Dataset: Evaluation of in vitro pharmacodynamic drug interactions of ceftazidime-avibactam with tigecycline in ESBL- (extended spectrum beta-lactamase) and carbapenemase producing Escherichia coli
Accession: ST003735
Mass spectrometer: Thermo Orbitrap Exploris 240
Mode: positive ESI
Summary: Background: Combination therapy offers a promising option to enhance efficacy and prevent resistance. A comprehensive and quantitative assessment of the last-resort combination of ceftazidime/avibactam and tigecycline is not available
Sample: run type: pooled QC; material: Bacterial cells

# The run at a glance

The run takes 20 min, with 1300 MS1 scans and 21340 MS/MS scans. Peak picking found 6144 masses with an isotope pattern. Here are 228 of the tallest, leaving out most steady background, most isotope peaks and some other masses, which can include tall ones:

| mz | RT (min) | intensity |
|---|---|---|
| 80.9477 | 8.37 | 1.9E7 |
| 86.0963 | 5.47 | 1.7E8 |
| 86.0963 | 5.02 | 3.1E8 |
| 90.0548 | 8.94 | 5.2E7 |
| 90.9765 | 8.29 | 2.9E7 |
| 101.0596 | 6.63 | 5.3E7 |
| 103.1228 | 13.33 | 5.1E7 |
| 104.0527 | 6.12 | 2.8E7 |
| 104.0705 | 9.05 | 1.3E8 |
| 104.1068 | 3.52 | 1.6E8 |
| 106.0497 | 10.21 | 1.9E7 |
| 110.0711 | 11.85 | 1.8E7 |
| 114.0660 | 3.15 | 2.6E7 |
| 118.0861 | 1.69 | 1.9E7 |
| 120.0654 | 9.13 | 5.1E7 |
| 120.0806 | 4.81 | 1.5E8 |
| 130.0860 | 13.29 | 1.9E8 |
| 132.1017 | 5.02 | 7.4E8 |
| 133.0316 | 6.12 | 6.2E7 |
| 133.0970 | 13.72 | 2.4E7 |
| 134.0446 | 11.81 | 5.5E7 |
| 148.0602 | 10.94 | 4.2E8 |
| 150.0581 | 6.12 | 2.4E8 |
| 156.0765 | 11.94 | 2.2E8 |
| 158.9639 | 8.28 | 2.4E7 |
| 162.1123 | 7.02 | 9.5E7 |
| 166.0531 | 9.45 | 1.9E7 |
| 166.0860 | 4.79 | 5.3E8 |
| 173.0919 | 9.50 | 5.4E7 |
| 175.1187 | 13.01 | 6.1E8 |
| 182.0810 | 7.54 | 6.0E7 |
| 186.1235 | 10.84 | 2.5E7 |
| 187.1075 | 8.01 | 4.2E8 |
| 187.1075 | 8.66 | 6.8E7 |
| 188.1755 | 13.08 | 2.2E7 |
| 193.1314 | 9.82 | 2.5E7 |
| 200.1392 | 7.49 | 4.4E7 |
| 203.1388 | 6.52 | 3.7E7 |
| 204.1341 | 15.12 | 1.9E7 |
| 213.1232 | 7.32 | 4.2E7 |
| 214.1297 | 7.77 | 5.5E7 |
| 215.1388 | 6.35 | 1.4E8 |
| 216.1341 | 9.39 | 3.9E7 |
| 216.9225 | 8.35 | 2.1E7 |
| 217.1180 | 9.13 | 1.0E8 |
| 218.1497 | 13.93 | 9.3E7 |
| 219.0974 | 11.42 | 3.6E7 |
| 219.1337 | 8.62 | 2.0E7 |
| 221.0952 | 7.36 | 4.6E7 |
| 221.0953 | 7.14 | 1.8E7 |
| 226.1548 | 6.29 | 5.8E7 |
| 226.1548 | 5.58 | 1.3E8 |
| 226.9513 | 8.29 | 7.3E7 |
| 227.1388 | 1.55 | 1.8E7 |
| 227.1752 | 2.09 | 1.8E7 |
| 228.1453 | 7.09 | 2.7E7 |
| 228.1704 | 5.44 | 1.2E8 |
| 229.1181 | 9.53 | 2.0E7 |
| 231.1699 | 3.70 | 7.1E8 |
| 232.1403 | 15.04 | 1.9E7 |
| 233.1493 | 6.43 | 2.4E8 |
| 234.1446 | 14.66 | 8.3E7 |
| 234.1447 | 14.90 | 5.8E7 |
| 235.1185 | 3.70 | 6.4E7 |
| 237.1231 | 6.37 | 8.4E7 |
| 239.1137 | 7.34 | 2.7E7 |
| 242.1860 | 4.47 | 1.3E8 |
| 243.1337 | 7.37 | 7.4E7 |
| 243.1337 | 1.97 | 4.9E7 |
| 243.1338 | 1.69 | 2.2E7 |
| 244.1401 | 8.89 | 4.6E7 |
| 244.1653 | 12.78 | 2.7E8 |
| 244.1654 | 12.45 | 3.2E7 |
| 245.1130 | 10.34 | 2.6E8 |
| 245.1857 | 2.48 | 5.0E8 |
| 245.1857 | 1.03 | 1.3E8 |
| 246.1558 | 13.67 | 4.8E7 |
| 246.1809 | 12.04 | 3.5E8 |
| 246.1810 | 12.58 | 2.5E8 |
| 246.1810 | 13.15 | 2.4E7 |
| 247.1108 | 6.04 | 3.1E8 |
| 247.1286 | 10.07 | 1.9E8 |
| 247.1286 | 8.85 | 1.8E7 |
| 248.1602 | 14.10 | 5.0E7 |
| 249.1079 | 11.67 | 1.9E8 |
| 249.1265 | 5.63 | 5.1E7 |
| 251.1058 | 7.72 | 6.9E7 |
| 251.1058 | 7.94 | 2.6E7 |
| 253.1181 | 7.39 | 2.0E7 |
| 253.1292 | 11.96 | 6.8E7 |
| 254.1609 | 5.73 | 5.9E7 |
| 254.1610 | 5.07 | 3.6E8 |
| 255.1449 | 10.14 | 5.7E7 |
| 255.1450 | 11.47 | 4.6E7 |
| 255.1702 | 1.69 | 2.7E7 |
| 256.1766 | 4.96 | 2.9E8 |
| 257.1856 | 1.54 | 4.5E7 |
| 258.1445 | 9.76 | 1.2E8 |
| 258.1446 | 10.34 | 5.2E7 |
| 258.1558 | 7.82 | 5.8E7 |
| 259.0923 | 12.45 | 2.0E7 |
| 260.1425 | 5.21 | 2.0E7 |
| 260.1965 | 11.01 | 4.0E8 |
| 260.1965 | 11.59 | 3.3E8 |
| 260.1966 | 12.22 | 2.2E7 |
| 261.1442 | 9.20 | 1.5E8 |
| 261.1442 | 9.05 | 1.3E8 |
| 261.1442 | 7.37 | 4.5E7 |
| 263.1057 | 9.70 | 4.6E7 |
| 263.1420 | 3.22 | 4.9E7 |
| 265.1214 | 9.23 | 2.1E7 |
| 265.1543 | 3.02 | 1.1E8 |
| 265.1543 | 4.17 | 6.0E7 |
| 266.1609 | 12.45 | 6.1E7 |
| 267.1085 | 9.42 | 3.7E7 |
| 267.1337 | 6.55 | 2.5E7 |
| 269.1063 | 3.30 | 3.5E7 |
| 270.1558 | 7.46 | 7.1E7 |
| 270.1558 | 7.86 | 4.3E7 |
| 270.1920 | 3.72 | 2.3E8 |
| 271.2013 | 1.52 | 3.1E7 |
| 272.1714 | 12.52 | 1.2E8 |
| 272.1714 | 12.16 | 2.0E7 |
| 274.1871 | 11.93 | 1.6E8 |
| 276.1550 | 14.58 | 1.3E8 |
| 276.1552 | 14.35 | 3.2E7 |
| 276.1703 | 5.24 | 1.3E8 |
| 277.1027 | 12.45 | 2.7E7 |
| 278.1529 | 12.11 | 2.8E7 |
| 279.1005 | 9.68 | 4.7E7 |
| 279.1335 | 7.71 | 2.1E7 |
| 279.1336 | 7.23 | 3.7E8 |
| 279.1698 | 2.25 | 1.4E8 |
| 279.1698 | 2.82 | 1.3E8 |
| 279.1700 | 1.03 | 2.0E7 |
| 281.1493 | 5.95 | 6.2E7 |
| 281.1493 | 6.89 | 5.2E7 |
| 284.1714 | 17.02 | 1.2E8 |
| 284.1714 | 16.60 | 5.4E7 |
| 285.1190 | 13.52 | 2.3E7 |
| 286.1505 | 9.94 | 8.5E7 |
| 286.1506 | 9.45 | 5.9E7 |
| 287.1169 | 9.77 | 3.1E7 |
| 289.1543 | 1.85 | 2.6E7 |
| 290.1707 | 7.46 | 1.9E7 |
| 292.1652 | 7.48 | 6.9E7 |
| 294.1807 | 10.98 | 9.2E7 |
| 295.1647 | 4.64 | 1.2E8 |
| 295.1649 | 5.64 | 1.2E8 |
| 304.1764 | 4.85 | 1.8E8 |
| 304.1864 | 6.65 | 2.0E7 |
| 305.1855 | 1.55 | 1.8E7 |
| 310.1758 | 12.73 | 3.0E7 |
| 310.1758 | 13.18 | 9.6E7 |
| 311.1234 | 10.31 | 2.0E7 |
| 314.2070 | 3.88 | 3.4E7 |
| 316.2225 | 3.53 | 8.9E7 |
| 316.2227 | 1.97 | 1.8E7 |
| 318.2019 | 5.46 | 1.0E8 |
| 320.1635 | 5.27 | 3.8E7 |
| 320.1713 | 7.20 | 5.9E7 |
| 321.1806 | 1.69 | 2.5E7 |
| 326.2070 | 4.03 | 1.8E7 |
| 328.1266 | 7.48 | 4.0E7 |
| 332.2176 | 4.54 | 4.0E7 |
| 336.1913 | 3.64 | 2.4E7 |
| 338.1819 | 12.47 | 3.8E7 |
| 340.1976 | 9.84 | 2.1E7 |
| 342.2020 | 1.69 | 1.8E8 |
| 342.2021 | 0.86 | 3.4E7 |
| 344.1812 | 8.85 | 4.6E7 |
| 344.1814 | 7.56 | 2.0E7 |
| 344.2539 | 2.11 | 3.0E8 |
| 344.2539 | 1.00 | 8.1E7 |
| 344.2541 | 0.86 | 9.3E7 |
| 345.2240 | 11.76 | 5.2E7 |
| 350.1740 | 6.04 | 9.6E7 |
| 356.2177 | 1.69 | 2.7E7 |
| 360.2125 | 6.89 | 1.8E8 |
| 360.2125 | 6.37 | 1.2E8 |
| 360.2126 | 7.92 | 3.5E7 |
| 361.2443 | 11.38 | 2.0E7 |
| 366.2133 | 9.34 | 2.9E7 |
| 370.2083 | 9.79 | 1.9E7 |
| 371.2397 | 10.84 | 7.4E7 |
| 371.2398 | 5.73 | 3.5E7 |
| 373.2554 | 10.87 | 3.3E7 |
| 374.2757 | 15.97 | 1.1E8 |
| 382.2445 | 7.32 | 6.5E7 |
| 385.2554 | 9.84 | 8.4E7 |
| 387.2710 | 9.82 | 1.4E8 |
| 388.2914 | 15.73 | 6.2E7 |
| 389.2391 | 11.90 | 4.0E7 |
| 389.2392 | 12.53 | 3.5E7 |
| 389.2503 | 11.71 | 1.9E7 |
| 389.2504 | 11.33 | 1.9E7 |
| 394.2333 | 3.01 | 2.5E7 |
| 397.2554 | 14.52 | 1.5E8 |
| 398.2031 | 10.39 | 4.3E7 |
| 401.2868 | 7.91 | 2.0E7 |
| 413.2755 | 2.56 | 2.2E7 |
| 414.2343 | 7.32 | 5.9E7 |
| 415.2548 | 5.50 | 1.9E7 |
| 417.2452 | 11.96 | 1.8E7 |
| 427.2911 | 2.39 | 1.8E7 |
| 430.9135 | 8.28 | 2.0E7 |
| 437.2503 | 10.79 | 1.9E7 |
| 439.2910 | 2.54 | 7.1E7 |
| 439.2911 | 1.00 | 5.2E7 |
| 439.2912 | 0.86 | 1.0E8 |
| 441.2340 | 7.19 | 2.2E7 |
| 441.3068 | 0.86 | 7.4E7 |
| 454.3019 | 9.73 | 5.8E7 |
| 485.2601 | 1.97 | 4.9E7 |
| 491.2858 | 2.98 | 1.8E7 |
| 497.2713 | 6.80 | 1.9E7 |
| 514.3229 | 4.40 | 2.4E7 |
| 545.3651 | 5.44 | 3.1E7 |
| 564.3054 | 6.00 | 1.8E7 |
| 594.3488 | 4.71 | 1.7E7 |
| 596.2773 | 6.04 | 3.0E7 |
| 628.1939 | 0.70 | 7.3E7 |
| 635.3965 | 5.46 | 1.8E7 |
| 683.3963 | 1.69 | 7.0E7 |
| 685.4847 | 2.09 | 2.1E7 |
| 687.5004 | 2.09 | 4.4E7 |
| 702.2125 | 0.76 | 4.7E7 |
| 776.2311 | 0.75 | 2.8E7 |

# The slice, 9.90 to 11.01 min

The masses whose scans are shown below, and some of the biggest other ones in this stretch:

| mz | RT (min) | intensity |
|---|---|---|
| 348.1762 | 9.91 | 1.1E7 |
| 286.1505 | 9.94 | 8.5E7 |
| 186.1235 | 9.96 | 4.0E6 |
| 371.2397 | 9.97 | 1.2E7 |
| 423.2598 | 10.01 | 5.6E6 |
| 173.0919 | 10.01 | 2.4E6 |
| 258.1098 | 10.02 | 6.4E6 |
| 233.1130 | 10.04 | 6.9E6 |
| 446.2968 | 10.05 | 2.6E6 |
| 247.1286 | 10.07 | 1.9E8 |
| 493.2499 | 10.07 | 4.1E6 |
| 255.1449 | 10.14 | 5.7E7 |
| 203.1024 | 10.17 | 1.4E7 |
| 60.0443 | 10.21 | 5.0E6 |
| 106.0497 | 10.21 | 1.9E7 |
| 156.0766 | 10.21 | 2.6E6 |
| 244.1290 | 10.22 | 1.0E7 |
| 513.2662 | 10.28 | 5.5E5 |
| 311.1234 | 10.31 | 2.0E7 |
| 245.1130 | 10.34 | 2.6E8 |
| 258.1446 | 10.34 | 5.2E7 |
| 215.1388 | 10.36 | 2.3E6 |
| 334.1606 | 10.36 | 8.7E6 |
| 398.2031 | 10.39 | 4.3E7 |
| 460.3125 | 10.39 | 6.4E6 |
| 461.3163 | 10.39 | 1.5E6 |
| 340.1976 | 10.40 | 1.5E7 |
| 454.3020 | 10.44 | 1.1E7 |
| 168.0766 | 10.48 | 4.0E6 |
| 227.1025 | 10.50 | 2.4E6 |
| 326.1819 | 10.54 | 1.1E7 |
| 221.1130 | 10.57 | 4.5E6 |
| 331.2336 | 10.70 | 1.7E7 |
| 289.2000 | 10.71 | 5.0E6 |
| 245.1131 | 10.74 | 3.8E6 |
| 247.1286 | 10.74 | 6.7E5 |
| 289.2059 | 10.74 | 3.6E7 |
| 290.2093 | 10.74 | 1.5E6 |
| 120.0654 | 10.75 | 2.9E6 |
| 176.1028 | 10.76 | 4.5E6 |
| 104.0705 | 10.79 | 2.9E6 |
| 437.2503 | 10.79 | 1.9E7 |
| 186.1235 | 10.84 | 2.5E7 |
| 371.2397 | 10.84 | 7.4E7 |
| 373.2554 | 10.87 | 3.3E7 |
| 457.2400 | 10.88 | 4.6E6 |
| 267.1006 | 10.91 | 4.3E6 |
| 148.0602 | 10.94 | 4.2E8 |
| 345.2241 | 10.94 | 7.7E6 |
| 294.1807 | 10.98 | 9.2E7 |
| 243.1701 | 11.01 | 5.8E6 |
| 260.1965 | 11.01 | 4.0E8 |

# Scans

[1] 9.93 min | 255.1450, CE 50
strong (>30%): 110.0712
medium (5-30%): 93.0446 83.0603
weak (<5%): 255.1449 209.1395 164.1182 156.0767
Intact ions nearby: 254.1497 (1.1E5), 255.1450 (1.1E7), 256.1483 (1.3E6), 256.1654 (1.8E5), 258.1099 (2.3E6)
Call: C11H18N4O3, [M+H]+: histidyl-dl-valine or an isomer (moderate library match). CC(C)C(NC(=O)C(N)Cc1c[nH]cn1)C(=O)O. Compound class: Organic acids and derivatives > Carboxylic acids and derivatives.
Annotated peaks:
m/z 83.0603 C4H7N2+
m/z 93.0446 C5H5N2+
m/z 110.0712 C5H8N3+
m/z 156.0767 C6H10N3O2+ loss of C5H9NO
m/z 164.1182 C9H14N3+ loss of C2H5NO3
m/z 209.1395 C10H17N4O+ loss of CH2O2
m/z 255.1449 precursor

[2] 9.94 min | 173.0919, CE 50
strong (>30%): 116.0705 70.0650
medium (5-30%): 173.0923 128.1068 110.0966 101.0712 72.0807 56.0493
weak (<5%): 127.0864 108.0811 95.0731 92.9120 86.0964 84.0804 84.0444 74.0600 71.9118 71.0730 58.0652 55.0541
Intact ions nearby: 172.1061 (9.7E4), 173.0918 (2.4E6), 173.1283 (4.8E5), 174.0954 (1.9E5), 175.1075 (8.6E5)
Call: Glycyl-L-proline, NCC(=O)N1CCCC1C(=O)O or a close isomer (C7H12N2O3, [M+H]+). Estimated probability 0.93. Class: Carboxylic acids and derivatives.
Annotated peaks:
m/z 56.0493 C3H6N+
m/z 58.0652 C3H8N+
m/z 70.0650 C4H8N+
m/z 72.0807 C4H10N+
m/z 74.0600 C3H8NO+ loss of C4H5NO2
m/z 101.0712 C4H9N2O+ loss of C3H4O2
m/z 116.0705 C5H10NO2+ loss of C2H3NO
m/z 173.0923 precursor

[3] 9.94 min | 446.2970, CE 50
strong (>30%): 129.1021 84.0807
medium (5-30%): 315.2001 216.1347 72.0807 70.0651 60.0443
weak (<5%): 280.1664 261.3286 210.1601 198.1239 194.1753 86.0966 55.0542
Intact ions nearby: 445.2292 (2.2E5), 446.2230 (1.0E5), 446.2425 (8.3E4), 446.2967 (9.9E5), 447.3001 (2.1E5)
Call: Ion C20H40N5O6+, likely [M+H]+ of C20H39N5O6; structure open. Estimated probability 0.99.
Annotated peaks:
m/z 60.0443 C2H6NO+
m/z 70.0651 C4H8N+
m/z 72.0807 C4H10N+
m/z 84.0807 C5H10N+
m/z 86.0966 C5H12N+
m/z 129.1021 C6H13N2O+
m/z 210.1601 C11H20N3O+
m/z 216.1347 C9H18N3O3+

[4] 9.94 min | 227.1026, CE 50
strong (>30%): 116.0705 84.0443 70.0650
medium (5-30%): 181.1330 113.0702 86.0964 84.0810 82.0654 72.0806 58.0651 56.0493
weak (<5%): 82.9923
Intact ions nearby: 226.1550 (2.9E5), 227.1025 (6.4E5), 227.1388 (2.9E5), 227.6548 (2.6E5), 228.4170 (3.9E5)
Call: [M+H]+ of C10H14N2O4. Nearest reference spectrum PyroGlu-Pro, O=C1CCC(C(=O)N2CCCC2C(=O)O)N1; the fit is partial, so an isomer is as likely. Belongs to Carboxylic acids and derivatives.
Annotated peaks:
m/z 56.0493 C3H6N+
m/z 70.0650 C4H8N+
m/z 84.0443 C4H6NO+
m/z 84.0810 C5H10N+
m/z 116.0705 C5H10NO2+

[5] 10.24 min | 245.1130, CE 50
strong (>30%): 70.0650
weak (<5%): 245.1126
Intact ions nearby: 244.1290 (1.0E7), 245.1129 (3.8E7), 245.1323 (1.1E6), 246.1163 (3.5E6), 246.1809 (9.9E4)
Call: Ion formula C10H17N2O5+; adduct and structure open. Estimated probability 0.90.
Chance of each structure for C10H16N2O5 [M+H]+:
37% Prolylglutamic acid, O=C(O)CCC(NC(=O)C1CCCN1)C(=O)O
63% something else
Annotated peaks:
m/z 70.0650 C4H8N+
m/z 245.1126 precursor

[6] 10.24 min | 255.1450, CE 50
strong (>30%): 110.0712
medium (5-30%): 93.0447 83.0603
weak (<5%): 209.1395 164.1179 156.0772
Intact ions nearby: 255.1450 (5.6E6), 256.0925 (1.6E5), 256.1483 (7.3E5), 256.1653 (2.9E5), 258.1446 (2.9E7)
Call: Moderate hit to histidyl-dl-valine, CC(C)C(NC(=O)C(N)Cc1c[nH]cn1)C(=O)O; C11H18N4O3 as [M+H]+. The formula is firmer than the structure.
Annotated peaks:
m/z 83.0603 C4H7N2+
m/z 93.0447 C5H5N2+
m/z 110.0712 C5H8N3+
m/z 156.0772 C6H10N3O2+ loss of C5H9NO
m/z 164.1179 C9H14N3+ loss of C2H5NO3
m/z 209.1395 C10H17N4O+ loss of CH2O2

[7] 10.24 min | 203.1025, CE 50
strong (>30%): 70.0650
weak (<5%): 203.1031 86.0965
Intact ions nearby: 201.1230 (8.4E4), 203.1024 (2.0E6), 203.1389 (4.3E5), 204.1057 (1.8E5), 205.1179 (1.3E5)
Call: Ion formula C8H15N2O4+; adduct and structure open. Estimated probability 0.96.
Annotated peaks:
m/z 70.0650 C4H8N+
m/z 86.0965 C5H12N+
m/z 203.1031 precursor

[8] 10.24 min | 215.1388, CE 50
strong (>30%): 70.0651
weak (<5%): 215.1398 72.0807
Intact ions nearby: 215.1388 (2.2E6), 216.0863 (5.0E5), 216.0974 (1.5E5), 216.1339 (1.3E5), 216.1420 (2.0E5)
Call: Level 3: C10H18N2O3 | [M+H]+ | H-Pro-Val-OH or isomer | CC(C)C(NC(=O)C1CCCN1)C(=O)O. Compound class: Organic acids and derivatives > Carboxylic acids and derivatives.
Annotated peaks:
m/z 70.0651 C4H8N+
m/z 72.0807 C4H10N+
m/z 215.1398 precursor

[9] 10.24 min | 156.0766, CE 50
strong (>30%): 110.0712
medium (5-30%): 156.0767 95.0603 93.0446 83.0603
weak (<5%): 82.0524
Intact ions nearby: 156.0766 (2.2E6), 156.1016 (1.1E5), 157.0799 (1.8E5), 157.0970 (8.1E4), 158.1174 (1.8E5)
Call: Level 2: histidine | C6H9N3O2 | [M+H]+ | NC(Cc1cnc[nH]1)C(=O)O.
Annotated peaks:
m/z 83.0603 C4H7N2+ (*Cc1cnc[nH]1)
m/z 93.0446 C5H5N2+ loss of CH5NO2
m/z 95.0603 C5H7N2+ loss of CH3NO2
m/z 110.0712 C5H8N3+ histidine immonium
m/z 156.0767 precursor

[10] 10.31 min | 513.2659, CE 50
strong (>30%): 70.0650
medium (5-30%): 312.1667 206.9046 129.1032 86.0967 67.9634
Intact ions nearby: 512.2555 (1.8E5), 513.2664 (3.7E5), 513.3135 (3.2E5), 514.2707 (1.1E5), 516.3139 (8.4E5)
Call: Low-mass fragments fit 86.0967 C5H12N+, 70.0650 C4H8N+. Often a marker: 86.0967 (leucine or isoleucine immonium), 70.0650 (proline immonium); isomers are possible. No formula scored well. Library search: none.

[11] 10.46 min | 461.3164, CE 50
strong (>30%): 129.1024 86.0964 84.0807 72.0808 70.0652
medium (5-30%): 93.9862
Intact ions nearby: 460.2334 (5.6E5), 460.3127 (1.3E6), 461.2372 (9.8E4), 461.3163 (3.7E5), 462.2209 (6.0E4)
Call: Ion formula probably C21H42N5O6+. The selected precursor is its M+1 isotope peak. Estimated probability 0.79.

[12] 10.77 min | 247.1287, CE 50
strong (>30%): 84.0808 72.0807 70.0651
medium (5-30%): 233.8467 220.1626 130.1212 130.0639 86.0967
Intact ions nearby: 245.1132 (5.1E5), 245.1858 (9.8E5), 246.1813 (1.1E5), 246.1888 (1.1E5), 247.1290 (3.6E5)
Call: Ion C10H19N2O5+, likely [M+H]+ of C10H18N2O5; structure open. Estimated probability 0.84. Class: Carboxylic acids and derivatives.
Annotated peaks:
m/z 70.0651 C4H8N+
m/z 72.0807 C4H10N+
m/z 84.0808 C5H10N+
m/z 86.0967 C5H12N+

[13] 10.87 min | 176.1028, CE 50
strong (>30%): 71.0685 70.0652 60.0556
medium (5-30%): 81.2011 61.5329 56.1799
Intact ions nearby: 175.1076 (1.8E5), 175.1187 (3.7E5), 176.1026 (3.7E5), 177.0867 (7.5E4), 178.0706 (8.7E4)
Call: Ion C6H14N3O3+, likely [M+H]+ of C6H13N3O3; structure open. Estimated probability 0.97.
Chance of each structure for C6H13N3O3 [M+H]+:
33% Citrulline, NC(=O)NCCCC(N)C(=O)O
10% 5-Guanidino-2-hydroxypentanoic acid, N=C(N)NCCCC(O)C(=O)O
57% something else
Annotated peaks:
m/z 70.0652 C4H8N+

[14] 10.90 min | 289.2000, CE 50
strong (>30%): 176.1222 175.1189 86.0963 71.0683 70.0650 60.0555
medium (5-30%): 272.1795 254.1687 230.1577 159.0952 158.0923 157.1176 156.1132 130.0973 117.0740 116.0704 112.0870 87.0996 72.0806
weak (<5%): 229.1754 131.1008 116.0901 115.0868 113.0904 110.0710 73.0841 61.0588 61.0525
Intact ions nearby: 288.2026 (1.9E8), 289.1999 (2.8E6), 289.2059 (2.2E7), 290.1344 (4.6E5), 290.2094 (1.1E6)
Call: Low-mass fragments fit 158.0923 C6H12N3O2+, 156.1132 C7H14N3O+, 130.0973 C5H12N3O+, 112.0870 C5H10N3+, 86.0963 C5H12N+, 72.0806 C4H10N+, 70.0650 C4H8N+. Often a marker: 86.0963 (leucine or isoleucine immonium), 70.0650 (proline immonium); isomers are possible. No formula scored well. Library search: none. The spectrum may be mixed.

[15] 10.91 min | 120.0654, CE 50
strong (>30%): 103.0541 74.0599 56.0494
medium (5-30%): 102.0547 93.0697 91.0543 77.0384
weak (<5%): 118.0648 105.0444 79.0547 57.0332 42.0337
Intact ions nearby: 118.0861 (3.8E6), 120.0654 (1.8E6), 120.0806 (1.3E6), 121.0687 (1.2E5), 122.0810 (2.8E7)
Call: Ion formula C4H10NO3+; adduct and structure open.

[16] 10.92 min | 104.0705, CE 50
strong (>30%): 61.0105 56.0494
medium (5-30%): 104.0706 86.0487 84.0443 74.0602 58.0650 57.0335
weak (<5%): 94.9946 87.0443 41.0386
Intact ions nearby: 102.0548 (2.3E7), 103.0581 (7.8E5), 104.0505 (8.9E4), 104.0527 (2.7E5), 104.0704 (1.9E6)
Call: Ion C4H10NO2+, likely [M+H]+ of C4H9NO2; structure open. Estimated probability 0.86.
Chance of each structure for C4H9NO2 [M+H]+:
11% (3-aminooxetan-3-yl)methanol, NC1(CO)COC1
89% something else
Annotated peaks:
m/z 56.0494 C3H6N+ loss of CH4O2
m/z 57.0335 C3H5O+ loss of CH5NO
m/z 58.0650 C3H8N+ loss of CH2O2
m/z 74.0602 C3H8NO+ loss of CH2O
m/z 104.0706 precursor

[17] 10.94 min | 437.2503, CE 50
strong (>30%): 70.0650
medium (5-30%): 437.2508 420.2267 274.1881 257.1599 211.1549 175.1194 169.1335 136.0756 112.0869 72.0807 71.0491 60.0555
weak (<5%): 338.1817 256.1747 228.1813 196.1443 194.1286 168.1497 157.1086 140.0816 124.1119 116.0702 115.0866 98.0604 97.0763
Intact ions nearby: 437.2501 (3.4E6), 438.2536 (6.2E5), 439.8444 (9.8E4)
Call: [M+H]+ of C20H32N6O5; a weak lead is Arg-Val-Tyr, CC(C)C(NC(=O)C(N)CCCN=C(N)N)C(=O)NC(Cc1ccc(O)cc1)C(=O)O or something close to it. Estimated probability 0.63. Class: Polypeptides.
Annotated peaks:
m/z 70.0650 C4H8N+
m/z 71.0491 C4H7O+
m/z 72.0807 C4H10N+
m/z 112.0869 C5H10N3+
m/z 136.0756 C8H10NO+
m/z 140.0816 C6H10N3O+
m/z 169.1335 C9H17N2O+
m/z 175.1194 C6H15N4O2+
m/z 211.1549 C10H19N4O+
m/z 257.1599 C11H21N4O3+
m/z 437.2508 precursor

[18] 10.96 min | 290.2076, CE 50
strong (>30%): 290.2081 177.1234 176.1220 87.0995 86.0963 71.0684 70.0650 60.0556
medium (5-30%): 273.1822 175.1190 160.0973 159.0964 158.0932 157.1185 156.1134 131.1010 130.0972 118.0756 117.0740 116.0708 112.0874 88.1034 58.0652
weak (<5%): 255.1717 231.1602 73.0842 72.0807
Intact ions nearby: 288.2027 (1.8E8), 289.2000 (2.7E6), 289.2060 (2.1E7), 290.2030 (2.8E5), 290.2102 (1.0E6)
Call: Losses from the precursor: NH3 to 273.1822. Formula candidates: C13H28N3O4+ 0.73. The first would be C13H27N3O4 as [M+H]+. Under C13H28N3O4+: assigned product ions: 177.1234 C7H17N2O3+, 160.0973 C7H14NO3+, 158.0932 C6H12N3O2+, 156.1134 C7H14N3O+, 130.0972 C5H12N3O+, 116.0708 C5H10NO2+, 112.0874 C5H10N3+, 86.0963 C5H12N+, 72.0807 C4H10N+, 70.0650 C4H8N+, 58.0652 C3H8N+. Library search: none.

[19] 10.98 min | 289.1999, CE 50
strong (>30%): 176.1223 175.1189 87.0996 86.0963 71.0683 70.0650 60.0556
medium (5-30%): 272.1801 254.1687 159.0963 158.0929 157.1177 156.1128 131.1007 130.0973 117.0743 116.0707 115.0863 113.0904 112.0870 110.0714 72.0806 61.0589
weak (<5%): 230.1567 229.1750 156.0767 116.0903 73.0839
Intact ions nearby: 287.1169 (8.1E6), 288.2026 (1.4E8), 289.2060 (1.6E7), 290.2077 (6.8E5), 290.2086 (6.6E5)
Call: Low-mass fragments fit 156.1128 C7H14N3O+, 130.0973 C5H12N3O+, 115.0863 C5H11N2O+, 112.0870 C5H10N3+, 110.0714 C5H8N3+, 86.0963 C5H12N+, 72.0806 C4H10N+, 70.0650 C4H8N+. Often a marker: 86.0963 (leucine or isoleucine immonium), 70.0650 (proline immonium); isomers are possible. No formula scored well. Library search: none. The spectrum may be mixed.

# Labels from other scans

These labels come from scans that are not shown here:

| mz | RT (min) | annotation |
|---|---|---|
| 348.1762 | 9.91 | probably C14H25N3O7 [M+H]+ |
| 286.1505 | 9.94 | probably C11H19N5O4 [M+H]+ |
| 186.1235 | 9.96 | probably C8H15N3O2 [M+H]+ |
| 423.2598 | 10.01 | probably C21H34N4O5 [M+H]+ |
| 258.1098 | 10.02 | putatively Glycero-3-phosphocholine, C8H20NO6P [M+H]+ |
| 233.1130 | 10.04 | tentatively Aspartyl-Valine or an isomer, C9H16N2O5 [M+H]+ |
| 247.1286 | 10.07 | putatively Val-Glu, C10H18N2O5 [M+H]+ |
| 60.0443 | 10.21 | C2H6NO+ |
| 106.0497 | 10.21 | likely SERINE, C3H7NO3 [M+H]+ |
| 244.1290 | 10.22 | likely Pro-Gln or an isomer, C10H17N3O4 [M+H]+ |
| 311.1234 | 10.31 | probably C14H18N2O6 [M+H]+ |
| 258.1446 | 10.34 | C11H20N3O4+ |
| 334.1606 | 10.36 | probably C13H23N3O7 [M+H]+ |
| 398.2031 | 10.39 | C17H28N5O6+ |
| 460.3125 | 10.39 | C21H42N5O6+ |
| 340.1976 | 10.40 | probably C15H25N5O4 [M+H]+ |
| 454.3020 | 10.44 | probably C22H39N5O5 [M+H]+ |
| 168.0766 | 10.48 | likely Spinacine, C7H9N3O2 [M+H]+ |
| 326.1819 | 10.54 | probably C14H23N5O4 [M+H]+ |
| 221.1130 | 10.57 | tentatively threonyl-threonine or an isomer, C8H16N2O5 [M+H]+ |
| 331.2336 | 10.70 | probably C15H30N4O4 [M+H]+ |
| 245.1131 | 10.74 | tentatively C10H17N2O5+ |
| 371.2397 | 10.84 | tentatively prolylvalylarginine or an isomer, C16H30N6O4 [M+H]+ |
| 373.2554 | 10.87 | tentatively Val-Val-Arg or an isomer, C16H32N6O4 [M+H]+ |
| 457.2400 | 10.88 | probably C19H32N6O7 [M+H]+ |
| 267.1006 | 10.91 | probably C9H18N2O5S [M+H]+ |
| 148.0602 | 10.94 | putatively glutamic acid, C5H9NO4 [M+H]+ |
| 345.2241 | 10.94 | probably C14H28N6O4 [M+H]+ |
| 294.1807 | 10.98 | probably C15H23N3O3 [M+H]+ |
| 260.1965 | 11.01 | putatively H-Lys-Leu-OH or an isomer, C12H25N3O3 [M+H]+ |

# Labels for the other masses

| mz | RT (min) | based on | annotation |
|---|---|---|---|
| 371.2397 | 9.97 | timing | probably [2M+H]+ of the molecule that gives 186.1235 (C8H15N3O2) |
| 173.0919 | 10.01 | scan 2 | Glycyl-L-proline or an isomer, C7H12N2O3 [M+H]+ |
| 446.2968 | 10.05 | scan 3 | probably C20H39N5O6 [M+H]+ |
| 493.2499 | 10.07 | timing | probably [2M+H]+ of the molecule that gives 247.1286 (putatively Val-Glu) |
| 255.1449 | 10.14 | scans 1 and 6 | tentatively histidyl-dl-valine or an isomer, C11H18N4O3 [M+H]+ |
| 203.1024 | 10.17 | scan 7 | C8H15N2O4+ |
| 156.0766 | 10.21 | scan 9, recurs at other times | putatively histidine, C6H9N3O2 [M+H]+ (perhaps background, or a peak's tail) |
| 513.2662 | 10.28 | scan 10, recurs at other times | unassigned (perhaps background, or a peak's tail) |
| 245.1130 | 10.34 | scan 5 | C10H17N2O5+ |
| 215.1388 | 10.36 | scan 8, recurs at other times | tentatively H-Pro-Val-OH or an isomer, C10H18N2O3 [M+H]+ (perhaps background, or a peak's tail) |
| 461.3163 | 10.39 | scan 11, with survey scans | probably an isotope peak of 460.3125 |
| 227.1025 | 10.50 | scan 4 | tentatively PyroGlu-Pro or an isomer, C10H14N2O4 [M+H]+ |
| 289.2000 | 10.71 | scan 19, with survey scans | probably an isotope peak of 288.2026 |
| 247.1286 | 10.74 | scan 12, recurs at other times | probably C10H18N2O5 [M+H]+ (perhaps background, or a peak's tail) |
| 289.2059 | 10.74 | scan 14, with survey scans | probably an isotope peak of 288.2026 |
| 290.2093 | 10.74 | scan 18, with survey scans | probably an isotope peak of 288.2026 |
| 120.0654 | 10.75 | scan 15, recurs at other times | probably C4H10NO3+ (perhaps background, or a peak's tail) |
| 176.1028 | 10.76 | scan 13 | probably C6H13N3O3 [M+H]+ |
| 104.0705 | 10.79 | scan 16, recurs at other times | probably C4H9NO2 [M+H]+ (perhaps background, or a peak's tail) |
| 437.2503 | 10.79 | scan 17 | tentatively Arg-Val-Tyr or an isomer, C20H32N6O5 [M+H]+ |
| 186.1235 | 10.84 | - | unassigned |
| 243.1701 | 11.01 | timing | probably [M+H-NH3]+ of the molecule that gives 260.1965 (putatively H-Lys-Leu-OH or an isomer) |

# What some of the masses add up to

- At 9.96 min, 2 masses probably come from one molecule, C8H15N3O2: 186.1235 [M+H]+ and 371.2397 [2M+H]+.
- At 10.07 min, 2 masses probably come from one molecule, putatively Val-Glu (C10H18N2O5): 247.1286 [M+H]+ and 493.2499 [2M+H]+.
- At 11.01 min, 2 masses probably come from one molecule, putatively H-Lys-Leu-OH or an isomer (C12H25N3O3): 260.1965 [M+H]+ and 243.1701 [M+H-NH3]+.